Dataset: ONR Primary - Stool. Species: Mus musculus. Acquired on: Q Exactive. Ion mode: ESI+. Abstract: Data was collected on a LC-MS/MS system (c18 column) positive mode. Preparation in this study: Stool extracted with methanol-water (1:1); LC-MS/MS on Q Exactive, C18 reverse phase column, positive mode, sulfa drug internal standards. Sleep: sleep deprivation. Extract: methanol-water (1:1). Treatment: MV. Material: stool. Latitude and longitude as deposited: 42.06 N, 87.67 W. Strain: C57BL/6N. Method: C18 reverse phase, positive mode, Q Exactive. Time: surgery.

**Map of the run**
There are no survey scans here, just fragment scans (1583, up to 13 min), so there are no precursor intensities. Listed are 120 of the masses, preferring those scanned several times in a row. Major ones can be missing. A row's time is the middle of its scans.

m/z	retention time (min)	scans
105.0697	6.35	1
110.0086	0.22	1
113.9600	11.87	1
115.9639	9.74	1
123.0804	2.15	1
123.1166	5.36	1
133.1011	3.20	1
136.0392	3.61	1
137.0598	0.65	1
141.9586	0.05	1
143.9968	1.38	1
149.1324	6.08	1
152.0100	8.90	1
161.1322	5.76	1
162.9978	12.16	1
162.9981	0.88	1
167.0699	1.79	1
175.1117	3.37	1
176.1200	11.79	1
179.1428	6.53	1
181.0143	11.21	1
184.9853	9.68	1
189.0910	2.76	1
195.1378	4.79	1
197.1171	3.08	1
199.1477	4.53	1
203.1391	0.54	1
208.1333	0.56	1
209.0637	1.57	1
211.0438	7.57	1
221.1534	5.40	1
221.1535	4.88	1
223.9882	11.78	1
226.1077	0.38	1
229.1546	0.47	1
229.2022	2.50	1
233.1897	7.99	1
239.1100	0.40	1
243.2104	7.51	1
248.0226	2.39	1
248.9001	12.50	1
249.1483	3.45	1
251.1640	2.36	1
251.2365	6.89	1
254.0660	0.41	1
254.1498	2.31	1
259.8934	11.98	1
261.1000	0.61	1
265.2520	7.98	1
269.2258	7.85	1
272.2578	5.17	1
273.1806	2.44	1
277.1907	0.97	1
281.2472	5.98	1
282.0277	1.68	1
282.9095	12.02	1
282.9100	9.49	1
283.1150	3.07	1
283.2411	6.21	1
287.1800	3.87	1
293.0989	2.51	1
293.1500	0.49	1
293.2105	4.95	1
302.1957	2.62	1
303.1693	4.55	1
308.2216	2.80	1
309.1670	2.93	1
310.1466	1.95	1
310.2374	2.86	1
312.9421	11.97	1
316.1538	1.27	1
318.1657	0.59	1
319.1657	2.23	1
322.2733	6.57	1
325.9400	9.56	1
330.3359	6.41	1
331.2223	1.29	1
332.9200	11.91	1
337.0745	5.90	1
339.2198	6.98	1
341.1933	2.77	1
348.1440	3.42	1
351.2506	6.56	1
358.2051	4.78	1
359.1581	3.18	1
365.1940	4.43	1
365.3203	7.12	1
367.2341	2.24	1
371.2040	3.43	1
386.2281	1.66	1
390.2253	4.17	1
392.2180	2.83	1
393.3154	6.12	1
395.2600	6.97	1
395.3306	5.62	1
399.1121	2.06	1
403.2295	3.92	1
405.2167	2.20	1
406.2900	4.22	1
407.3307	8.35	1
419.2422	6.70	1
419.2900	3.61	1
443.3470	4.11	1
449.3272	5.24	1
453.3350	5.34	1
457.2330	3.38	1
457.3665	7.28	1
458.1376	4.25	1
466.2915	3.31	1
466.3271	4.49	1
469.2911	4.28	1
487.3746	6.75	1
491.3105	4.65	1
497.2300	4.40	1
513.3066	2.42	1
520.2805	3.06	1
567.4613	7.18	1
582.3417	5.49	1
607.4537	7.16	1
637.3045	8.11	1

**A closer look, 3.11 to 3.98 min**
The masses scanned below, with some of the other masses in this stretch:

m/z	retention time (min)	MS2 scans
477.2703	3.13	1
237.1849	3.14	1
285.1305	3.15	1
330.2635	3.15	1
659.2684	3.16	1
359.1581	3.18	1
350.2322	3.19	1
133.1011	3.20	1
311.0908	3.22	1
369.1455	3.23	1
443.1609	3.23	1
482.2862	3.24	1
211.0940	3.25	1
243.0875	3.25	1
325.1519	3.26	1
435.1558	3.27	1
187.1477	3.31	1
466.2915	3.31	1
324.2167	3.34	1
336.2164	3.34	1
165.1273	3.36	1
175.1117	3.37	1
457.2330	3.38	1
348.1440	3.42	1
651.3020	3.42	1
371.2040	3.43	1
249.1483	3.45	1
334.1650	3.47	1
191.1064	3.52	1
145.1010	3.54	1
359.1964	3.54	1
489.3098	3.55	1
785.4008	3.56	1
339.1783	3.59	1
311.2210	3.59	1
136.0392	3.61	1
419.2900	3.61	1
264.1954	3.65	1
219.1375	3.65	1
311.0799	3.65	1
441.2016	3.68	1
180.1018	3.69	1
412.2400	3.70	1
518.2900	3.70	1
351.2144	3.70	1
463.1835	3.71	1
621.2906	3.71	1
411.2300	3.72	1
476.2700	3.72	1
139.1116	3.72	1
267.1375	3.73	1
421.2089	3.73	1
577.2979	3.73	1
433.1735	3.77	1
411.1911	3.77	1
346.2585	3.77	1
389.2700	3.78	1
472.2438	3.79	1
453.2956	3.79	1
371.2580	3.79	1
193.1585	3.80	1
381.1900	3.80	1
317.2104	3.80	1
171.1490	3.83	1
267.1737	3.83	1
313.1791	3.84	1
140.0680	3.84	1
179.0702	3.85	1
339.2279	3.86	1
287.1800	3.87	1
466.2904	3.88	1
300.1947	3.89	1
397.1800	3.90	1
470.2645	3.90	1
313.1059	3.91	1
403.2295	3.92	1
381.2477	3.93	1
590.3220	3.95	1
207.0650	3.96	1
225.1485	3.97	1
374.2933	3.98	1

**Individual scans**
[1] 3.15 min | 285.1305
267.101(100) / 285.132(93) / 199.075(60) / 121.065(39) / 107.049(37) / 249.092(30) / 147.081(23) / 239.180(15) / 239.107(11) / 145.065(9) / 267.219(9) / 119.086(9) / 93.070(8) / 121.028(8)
Likely calcium adduct ion: CaC12H25N2OS+.

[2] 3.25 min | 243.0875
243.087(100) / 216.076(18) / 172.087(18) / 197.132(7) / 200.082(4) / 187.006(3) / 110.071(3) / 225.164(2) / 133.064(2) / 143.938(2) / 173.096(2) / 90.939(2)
[M+H]+ of C12H10N4O2, probably lumichrome, Cc1cc2nc3[nH]c(=O)[nH]c(=O)c3nc2cc1C. Class: Pteridines and derivatives.
Possible structures for C12H10N4O2 [M+H]+ (probability): lumichrome, Cc1cc2nc3[nH]c(=O)[nH]c(=O)c3nc2cc1C 0.90; other 0.10

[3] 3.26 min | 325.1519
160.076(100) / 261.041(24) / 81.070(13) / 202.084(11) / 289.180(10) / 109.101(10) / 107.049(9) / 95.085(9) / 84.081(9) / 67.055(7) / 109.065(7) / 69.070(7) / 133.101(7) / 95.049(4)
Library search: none. No confident formula. Small ions: 109.101 C8H13+, 107.049 C7H7O+, 95.085 C7H11+, 84.081 C5H10N+, 81.070 C6H9+.

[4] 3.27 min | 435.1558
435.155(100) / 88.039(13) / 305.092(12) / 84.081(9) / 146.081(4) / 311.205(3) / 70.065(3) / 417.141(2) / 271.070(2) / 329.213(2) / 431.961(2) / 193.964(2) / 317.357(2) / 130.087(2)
C19H28N2NaO6S+; most likely C19H28N2O6S as [M+Na]+. No structure assigned. This scan alone may not settle the call.
Possible structures for C19H28N2O6S [M+Na]+ (probability): CC(C)(CO)C(O)C(=O)NCCC(=O)NCCSC(=O)C(O)c1ccccc1 (in silico) 0.13; CC(C)(CO)C(O)C(=O)NCCC(=O)NCCSC(=O)Cc1ccc(O)cc1 (in silico) 0.04; other 0.83

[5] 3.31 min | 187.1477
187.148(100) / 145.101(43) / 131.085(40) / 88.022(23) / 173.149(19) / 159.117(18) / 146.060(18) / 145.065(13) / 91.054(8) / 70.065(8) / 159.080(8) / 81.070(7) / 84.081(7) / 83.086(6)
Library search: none. No confident formula. Precursor loses C2H4 to 159.117, C3H6 to 145.101, C4H8 to 131.085. Small ions: 159.117 C12H15+, 145.101 C11H13+, 131.085 C10H11+, 91.054 C7H7+, 81.070 C6H9+.

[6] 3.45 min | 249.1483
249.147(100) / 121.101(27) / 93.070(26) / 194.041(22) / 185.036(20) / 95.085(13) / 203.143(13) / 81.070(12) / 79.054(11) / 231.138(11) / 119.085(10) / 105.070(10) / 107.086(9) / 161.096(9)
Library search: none. No confident formula. Precursor loses H2O to 231.138, CH2O2 to 203.143. Small ions: 121.101 C9H13+, 95.085 C7H11+, 93.070 C7H9+, 81.070 C6H9+, 79.054 C6H7+.

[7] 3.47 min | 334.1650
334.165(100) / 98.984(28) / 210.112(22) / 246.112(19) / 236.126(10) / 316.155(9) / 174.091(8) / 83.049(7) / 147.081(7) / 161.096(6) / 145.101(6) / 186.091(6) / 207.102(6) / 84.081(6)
Best ion formula, uncertain: C18H24NO5+. This scan alone may not settle the call.

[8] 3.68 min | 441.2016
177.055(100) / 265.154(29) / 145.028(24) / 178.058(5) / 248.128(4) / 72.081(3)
[M+H]+ of Diferuloyl putrescine (C24H28N2O6); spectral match. COc1cc(C=CC(=O)NCCCCNC(=O)C=Cc2ccc(O)c(OC)c2)ccc1O

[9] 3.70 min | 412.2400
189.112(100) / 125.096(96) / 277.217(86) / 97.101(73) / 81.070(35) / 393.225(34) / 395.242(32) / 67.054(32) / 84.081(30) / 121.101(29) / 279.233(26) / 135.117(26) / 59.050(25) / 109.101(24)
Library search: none. No confident formula. Small ions: 125.096 C8H13O+, 97.101 C7H13+, 84.081 C5H10N+, 81.070 C6H9+, 67.054 C5H7+.

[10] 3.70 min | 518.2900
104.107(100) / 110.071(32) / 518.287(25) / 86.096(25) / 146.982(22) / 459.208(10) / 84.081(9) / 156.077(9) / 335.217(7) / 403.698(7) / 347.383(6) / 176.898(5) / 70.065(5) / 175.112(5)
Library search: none. No confident formula. Small ions: 110.071 C5H8N3+, 104.107 C5H14NO+, 86.096 C5H12N+, 84.081 C5H10N+, 70.065 C4H8N+.

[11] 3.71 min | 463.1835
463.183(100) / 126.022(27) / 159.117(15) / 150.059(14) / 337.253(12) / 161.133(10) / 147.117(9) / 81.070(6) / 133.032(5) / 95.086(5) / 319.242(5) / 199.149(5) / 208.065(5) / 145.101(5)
Comes out with scan 8, and the two masses fit one molecule, C24H28N2O6, as [M+H]+ there and [M+Na]+ here. [M+Na]+ of C24H28N2O6, probably Diferuloyl putrescine, COc1cc(C=CC(=O)NCCCCNC(=O)C=Cc2ccc(O)c(OC)c2)ccc1O. Another ion of the same compound would help confirm this.

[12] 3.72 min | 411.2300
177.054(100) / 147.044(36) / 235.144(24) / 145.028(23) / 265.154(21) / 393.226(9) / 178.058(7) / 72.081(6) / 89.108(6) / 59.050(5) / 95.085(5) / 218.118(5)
Best ion formula, uncertain: C24H36KO3+. Another ion of the same compound would help confirm this.

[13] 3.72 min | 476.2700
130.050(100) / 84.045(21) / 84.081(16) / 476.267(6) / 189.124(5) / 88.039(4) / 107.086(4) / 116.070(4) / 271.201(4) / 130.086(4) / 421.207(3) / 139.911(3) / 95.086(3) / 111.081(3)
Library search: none. No confident formula. Small ions: 130.050 C5H8NO3+, 84.081 C5H10N+, 84.045 C4H6NO+.

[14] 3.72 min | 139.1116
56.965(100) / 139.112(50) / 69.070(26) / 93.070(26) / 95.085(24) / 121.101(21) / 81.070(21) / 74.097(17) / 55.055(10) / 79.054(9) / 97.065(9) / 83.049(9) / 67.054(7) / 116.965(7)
Composition C9H15O+; not identified further.
Possible structures (probability): Trans,cis-2,6-Nonadienal, CCC=CCCC=CC=O as [M+H]+ 0.07; 4-Hydroxynonenal, CCCCCC(O)C=CC=O as [M+H-H2O]+ 0.05; 2-prop-2-enylcyclohexan-1-one, C=CCC1CCCCC1=O as [M+H]+ 0.03; other 0.85

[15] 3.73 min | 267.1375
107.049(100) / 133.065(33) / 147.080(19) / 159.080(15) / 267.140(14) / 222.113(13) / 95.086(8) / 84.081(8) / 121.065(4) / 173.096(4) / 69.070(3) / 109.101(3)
Assigned product ions: 159.080 C11H11O+, 147.080 C10H11O+, 133.065 C9H9O+, 107.049 C7H7O+. C18H19O2+; most likely C18H18O2 as [M+H]+. No structure assigned.
Possible structures for C18H18O2 [M+H]+ (probability): 4b,5,6,10b,11,12-hexahydrochrysene-2,8-diol, Oc1ccc2c(c1)CCC1c3ccc(O)cc3CCC21 0.08; Oc1ccc2c(c1)CCC1(C2)Cc2ccc(O)cc2C1 0.05; Oc1ccc2c(c1)CC1(CC2)Cc2ccc(O)cc2C1 0.04; other 0.83

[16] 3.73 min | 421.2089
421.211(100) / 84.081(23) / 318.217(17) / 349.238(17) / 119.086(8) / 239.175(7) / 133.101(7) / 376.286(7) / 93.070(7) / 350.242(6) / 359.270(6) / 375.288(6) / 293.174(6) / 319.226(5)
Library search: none. No confident formula. Small ions: 133.101 C10H13+, 119.086 C9H11+, 93.070 C7H9+, 84.081 C5H10N+.

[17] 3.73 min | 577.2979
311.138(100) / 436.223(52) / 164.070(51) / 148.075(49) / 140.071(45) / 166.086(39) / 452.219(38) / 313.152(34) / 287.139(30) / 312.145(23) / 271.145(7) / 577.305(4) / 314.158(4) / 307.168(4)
Best ion formula, uncertain: C32H41N4O6+.

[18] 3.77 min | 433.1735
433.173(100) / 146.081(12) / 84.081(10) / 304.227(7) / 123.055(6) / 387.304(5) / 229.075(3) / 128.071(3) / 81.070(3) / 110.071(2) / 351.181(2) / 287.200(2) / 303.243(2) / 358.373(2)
Tentatively COc1cc(C=CC(=O)NCCCCNC(=O)C=Cc2ccc(O)cc2)ccc1O (C23H26N2O5, [M+Na]+). Another ion of the same compound would help confirm this.

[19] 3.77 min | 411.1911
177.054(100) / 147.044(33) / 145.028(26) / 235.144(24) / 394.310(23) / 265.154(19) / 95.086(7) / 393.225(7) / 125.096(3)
Elutes with scan 18, and the two masses fit one molecule, C23H26N2O5, as [M+Na]+ there and [M+H]+ here. Tentatively COc1cc(C=CC(=O)NCCCCNC(=O)C=Cc2ccc(O)cc2)ccc1O (C23H26N2O5, [M+H]+). Class: Cinnamic acids and derivatives.
Possible structures for C23H26N2O5 [M+H]+ (probability): COc1cc(C=CC(=O)NCCCCNC(=O)C=Cc2ccc(O)cc2)ccc1O 0.70; Coumaroyl feruloylputrescine, COc1cc(C=CC(=O)N(CCCCN)C(=O)C=Cc2ccc(O)cc2)ccc1O 0.04; other 0.26

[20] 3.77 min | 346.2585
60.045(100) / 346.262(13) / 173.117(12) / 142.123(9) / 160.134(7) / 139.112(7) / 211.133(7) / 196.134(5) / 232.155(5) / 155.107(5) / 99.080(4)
Best ion formula, uncertain: C18H36NO5+. This scan alone may not settle the call.

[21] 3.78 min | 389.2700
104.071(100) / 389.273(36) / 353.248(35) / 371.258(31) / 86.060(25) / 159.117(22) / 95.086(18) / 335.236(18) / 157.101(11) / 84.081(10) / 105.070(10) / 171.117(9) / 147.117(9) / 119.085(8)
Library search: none. No confident formula. Small ions: 159.117 C12H15+, 157.101 C12H13+, 104.071 C4H10NO2+, 95.086 C7H11+, 86.060 C4H8NO+.

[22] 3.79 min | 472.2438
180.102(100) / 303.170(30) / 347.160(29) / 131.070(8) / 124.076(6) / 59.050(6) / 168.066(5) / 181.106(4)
Best ion formula, uncertain: C25H34N3O6+. Another ion of the same compound would help confirm this.

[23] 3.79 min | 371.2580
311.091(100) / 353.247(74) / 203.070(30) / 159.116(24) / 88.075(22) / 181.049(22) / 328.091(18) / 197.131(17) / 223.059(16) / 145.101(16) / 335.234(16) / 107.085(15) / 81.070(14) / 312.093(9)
Assigned product ions: 353.247 C24H33O2+, 203.070 C12H11O3+, 197.131 C15H17+, 159.116 C12H15+, 145.101 C11H13+, 107.085 C8H11+. Best ion formula, uncertain: C24H35O3+.

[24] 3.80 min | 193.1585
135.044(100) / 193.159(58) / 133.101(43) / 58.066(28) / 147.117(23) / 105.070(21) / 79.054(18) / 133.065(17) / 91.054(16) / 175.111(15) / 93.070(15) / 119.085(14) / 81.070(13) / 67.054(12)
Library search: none. No confident formula. Precursor loses C2H6O to 147.117. Small ions: 147.117 C11H15+, 133.101 C10H13+, 105.070 C8H9+, 91.054 C7H7+, 79.054 C6H7+.

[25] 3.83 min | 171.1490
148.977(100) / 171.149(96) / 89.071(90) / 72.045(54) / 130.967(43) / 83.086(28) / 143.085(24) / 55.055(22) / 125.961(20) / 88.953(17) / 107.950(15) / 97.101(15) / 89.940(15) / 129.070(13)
Peaks explained: 89.071 C3H9N2O+, 72.045 C3H6NO+. Best ion formula, uncertain: C9H19N2O+.

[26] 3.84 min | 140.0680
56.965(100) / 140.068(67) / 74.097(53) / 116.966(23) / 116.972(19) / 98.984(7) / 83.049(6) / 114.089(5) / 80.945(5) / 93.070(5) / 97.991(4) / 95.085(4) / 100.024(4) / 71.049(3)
Best ion formula, uncertain: C5H11NNaO2+. The call may need more than this one scan. Much of the strong signal is not assigned to this ion.

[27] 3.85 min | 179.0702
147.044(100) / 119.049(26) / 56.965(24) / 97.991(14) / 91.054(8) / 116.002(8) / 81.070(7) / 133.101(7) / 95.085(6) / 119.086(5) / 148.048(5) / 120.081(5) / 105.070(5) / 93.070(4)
Fragment formulas: 147.044 C9H7O2+, 119.049 C8H7O+, 105.070 C8H9+, 95.085 C7H11+, 91.054 C7H7+, 81.070 C6H9+. Tentatively Methyl 4-hydroxycinnamate, COC(=O)C=Cc1ccc(O)cc1 (C10H10O3, [M+H]+). Class: Cinnamic acids and derivatives.
Possible structures for C10H10O3 [M+H]+ (probability): Methyl 4-hydroxycinnamate, COC(=O)C=Cc1ccc(O)cc1 0.63; methyl (2E)-3-(3-hydroxyphenyl)acrylate, COC(=O)C=Cc1cccc(O)c1 0.04; other 0.33

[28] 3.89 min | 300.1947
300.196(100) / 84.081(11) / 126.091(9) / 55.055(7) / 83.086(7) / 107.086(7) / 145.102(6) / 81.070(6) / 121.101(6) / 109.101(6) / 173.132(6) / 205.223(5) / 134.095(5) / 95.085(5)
Best ion formula, uncertain: C19H26NO2+.

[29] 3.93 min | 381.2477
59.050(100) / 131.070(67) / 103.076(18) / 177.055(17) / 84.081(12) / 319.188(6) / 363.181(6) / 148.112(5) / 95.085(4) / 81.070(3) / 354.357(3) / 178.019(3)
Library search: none. No confident formula. Small ions: 131.070 C6H11O3+, 103.076 C5H11O2+, 84.081 C5H10N+, 59.050 C3H7O+.

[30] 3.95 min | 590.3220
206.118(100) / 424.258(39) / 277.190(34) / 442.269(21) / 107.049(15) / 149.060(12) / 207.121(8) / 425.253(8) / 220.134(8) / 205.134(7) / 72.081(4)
C34H44N3O6+; most likely C34H43N3O6 as [M+H]+. No structure assigned. This scan alone may not settle the call.
Possible structures for C34H43N3O6 [M+H]+ (probability): O=C(CCc1ccc(O)cc1)NCCCCN(CCCNC(=O)CCc1ccc(O)cc1)C(=O)CCc1ccc(O)cc1 (in silico) 0.16; other 0.84

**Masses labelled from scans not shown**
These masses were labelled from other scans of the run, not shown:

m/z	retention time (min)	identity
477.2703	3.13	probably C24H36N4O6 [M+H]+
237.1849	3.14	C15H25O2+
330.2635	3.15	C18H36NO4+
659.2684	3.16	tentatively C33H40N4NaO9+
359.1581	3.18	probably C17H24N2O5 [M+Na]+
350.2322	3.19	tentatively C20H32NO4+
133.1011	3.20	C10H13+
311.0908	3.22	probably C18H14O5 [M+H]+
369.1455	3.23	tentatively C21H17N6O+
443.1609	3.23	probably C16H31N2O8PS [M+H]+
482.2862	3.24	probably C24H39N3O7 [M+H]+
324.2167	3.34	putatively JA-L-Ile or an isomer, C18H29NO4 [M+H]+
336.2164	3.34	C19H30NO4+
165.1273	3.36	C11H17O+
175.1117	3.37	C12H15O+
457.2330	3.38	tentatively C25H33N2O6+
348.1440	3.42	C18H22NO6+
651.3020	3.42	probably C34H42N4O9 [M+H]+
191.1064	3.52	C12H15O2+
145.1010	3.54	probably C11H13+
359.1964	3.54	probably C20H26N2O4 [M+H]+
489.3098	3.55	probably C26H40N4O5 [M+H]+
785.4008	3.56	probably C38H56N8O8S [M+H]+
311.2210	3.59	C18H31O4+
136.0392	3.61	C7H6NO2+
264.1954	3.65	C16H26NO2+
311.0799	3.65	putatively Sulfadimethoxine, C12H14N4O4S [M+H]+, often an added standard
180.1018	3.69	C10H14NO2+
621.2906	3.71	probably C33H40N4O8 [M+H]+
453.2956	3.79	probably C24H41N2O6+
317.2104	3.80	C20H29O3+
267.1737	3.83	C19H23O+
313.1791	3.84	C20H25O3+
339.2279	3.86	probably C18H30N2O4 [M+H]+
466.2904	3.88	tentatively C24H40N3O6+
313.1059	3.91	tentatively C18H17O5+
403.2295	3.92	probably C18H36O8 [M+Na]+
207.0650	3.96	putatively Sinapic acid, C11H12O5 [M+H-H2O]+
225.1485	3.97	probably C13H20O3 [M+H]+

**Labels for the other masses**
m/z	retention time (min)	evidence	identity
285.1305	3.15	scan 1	probably a calcium adduct ion
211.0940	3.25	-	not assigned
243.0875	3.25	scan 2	likely lumichrome, C12H10N4O2 [M+H]+
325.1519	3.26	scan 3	not assigned
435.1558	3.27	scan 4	probably C19H28N2O6S [M+Na]+
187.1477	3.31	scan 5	not assigned
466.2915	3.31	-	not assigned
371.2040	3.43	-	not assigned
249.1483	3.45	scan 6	not assigned
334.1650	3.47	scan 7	tentatively C18H24NO5+
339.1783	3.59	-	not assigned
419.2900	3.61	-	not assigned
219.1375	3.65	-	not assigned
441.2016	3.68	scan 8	putatively Diferuloyl putrescine, C24H28N2O6 [M+H]+
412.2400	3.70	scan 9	not assigned
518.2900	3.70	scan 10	not assigned
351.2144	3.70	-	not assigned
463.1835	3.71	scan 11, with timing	probably [M+Na]+ of the molecule that gives 441.2016 (putatively Diferuloyl putrescine)
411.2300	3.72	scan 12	tentatively C24H36KO3+
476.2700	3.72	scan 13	not assigned
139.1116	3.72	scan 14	C9H15O+
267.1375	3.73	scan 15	probably C18H18O2 [M+H]+
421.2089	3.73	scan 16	not assigned
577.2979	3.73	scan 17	tentatively C32H41N4O6+
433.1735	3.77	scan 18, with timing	probably [M+Na]+ of the molecule that gives 411.1911 (C23H26N2O5)
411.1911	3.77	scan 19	tentatively COc1cc(C=CC(=O)NCCCCNC(=O)C=Cc2ccc(O)cc2)ccc1O, C23H26N2O5 [M+H]+
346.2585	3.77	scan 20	tentatively C18H36NO5+
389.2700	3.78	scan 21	not assigned
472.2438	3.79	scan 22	tentatively C25H34N3O6+
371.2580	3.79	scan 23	tentatively C24H35O3+
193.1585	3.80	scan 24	not assigned
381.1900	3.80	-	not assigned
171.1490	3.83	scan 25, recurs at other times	tentatively C9H19N2O+ (perhaps background, or a peak's tail)
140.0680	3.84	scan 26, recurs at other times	tentatively C5H11NNaO2+ (the spectrum may be mixed) (perhaps background, or a peak's tail)
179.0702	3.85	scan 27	tentatively Methyl 4-hydroxycinnamate, C10H10O3 [M+H]+
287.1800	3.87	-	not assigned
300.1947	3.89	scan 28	tentatively C19H26NO2+
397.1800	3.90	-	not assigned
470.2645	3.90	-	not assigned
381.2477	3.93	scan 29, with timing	probably [M+H]+ of the molecule that gives 403.2295 (C18H36O8)
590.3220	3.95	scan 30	probably C34H43N3O6 [M+H]+
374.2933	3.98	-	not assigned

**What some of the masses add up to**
- At 3.68 min, 2 masses probably come from one molecule, putatively Diferuloyl putrescine (C24H28N2O6): 441.2016 [M+H]+ and 463.1835 [M+Na]+.
- At 3.77 min, 2 masses probably come from one molecule, tentatively COc1cc(C=CC(=O)NCCCCNC(=O)C=Cc2ccc(O)cc2)ccc1O (C23H26N2O5): 411.1911 [M+H]+ and 433.1735 [M+Na]+.
- At 3.92 min, 2 masses probably come from one molecule, C18H36O8: 403.2295 [M+Na]+ and 381.2477 [M+H]+.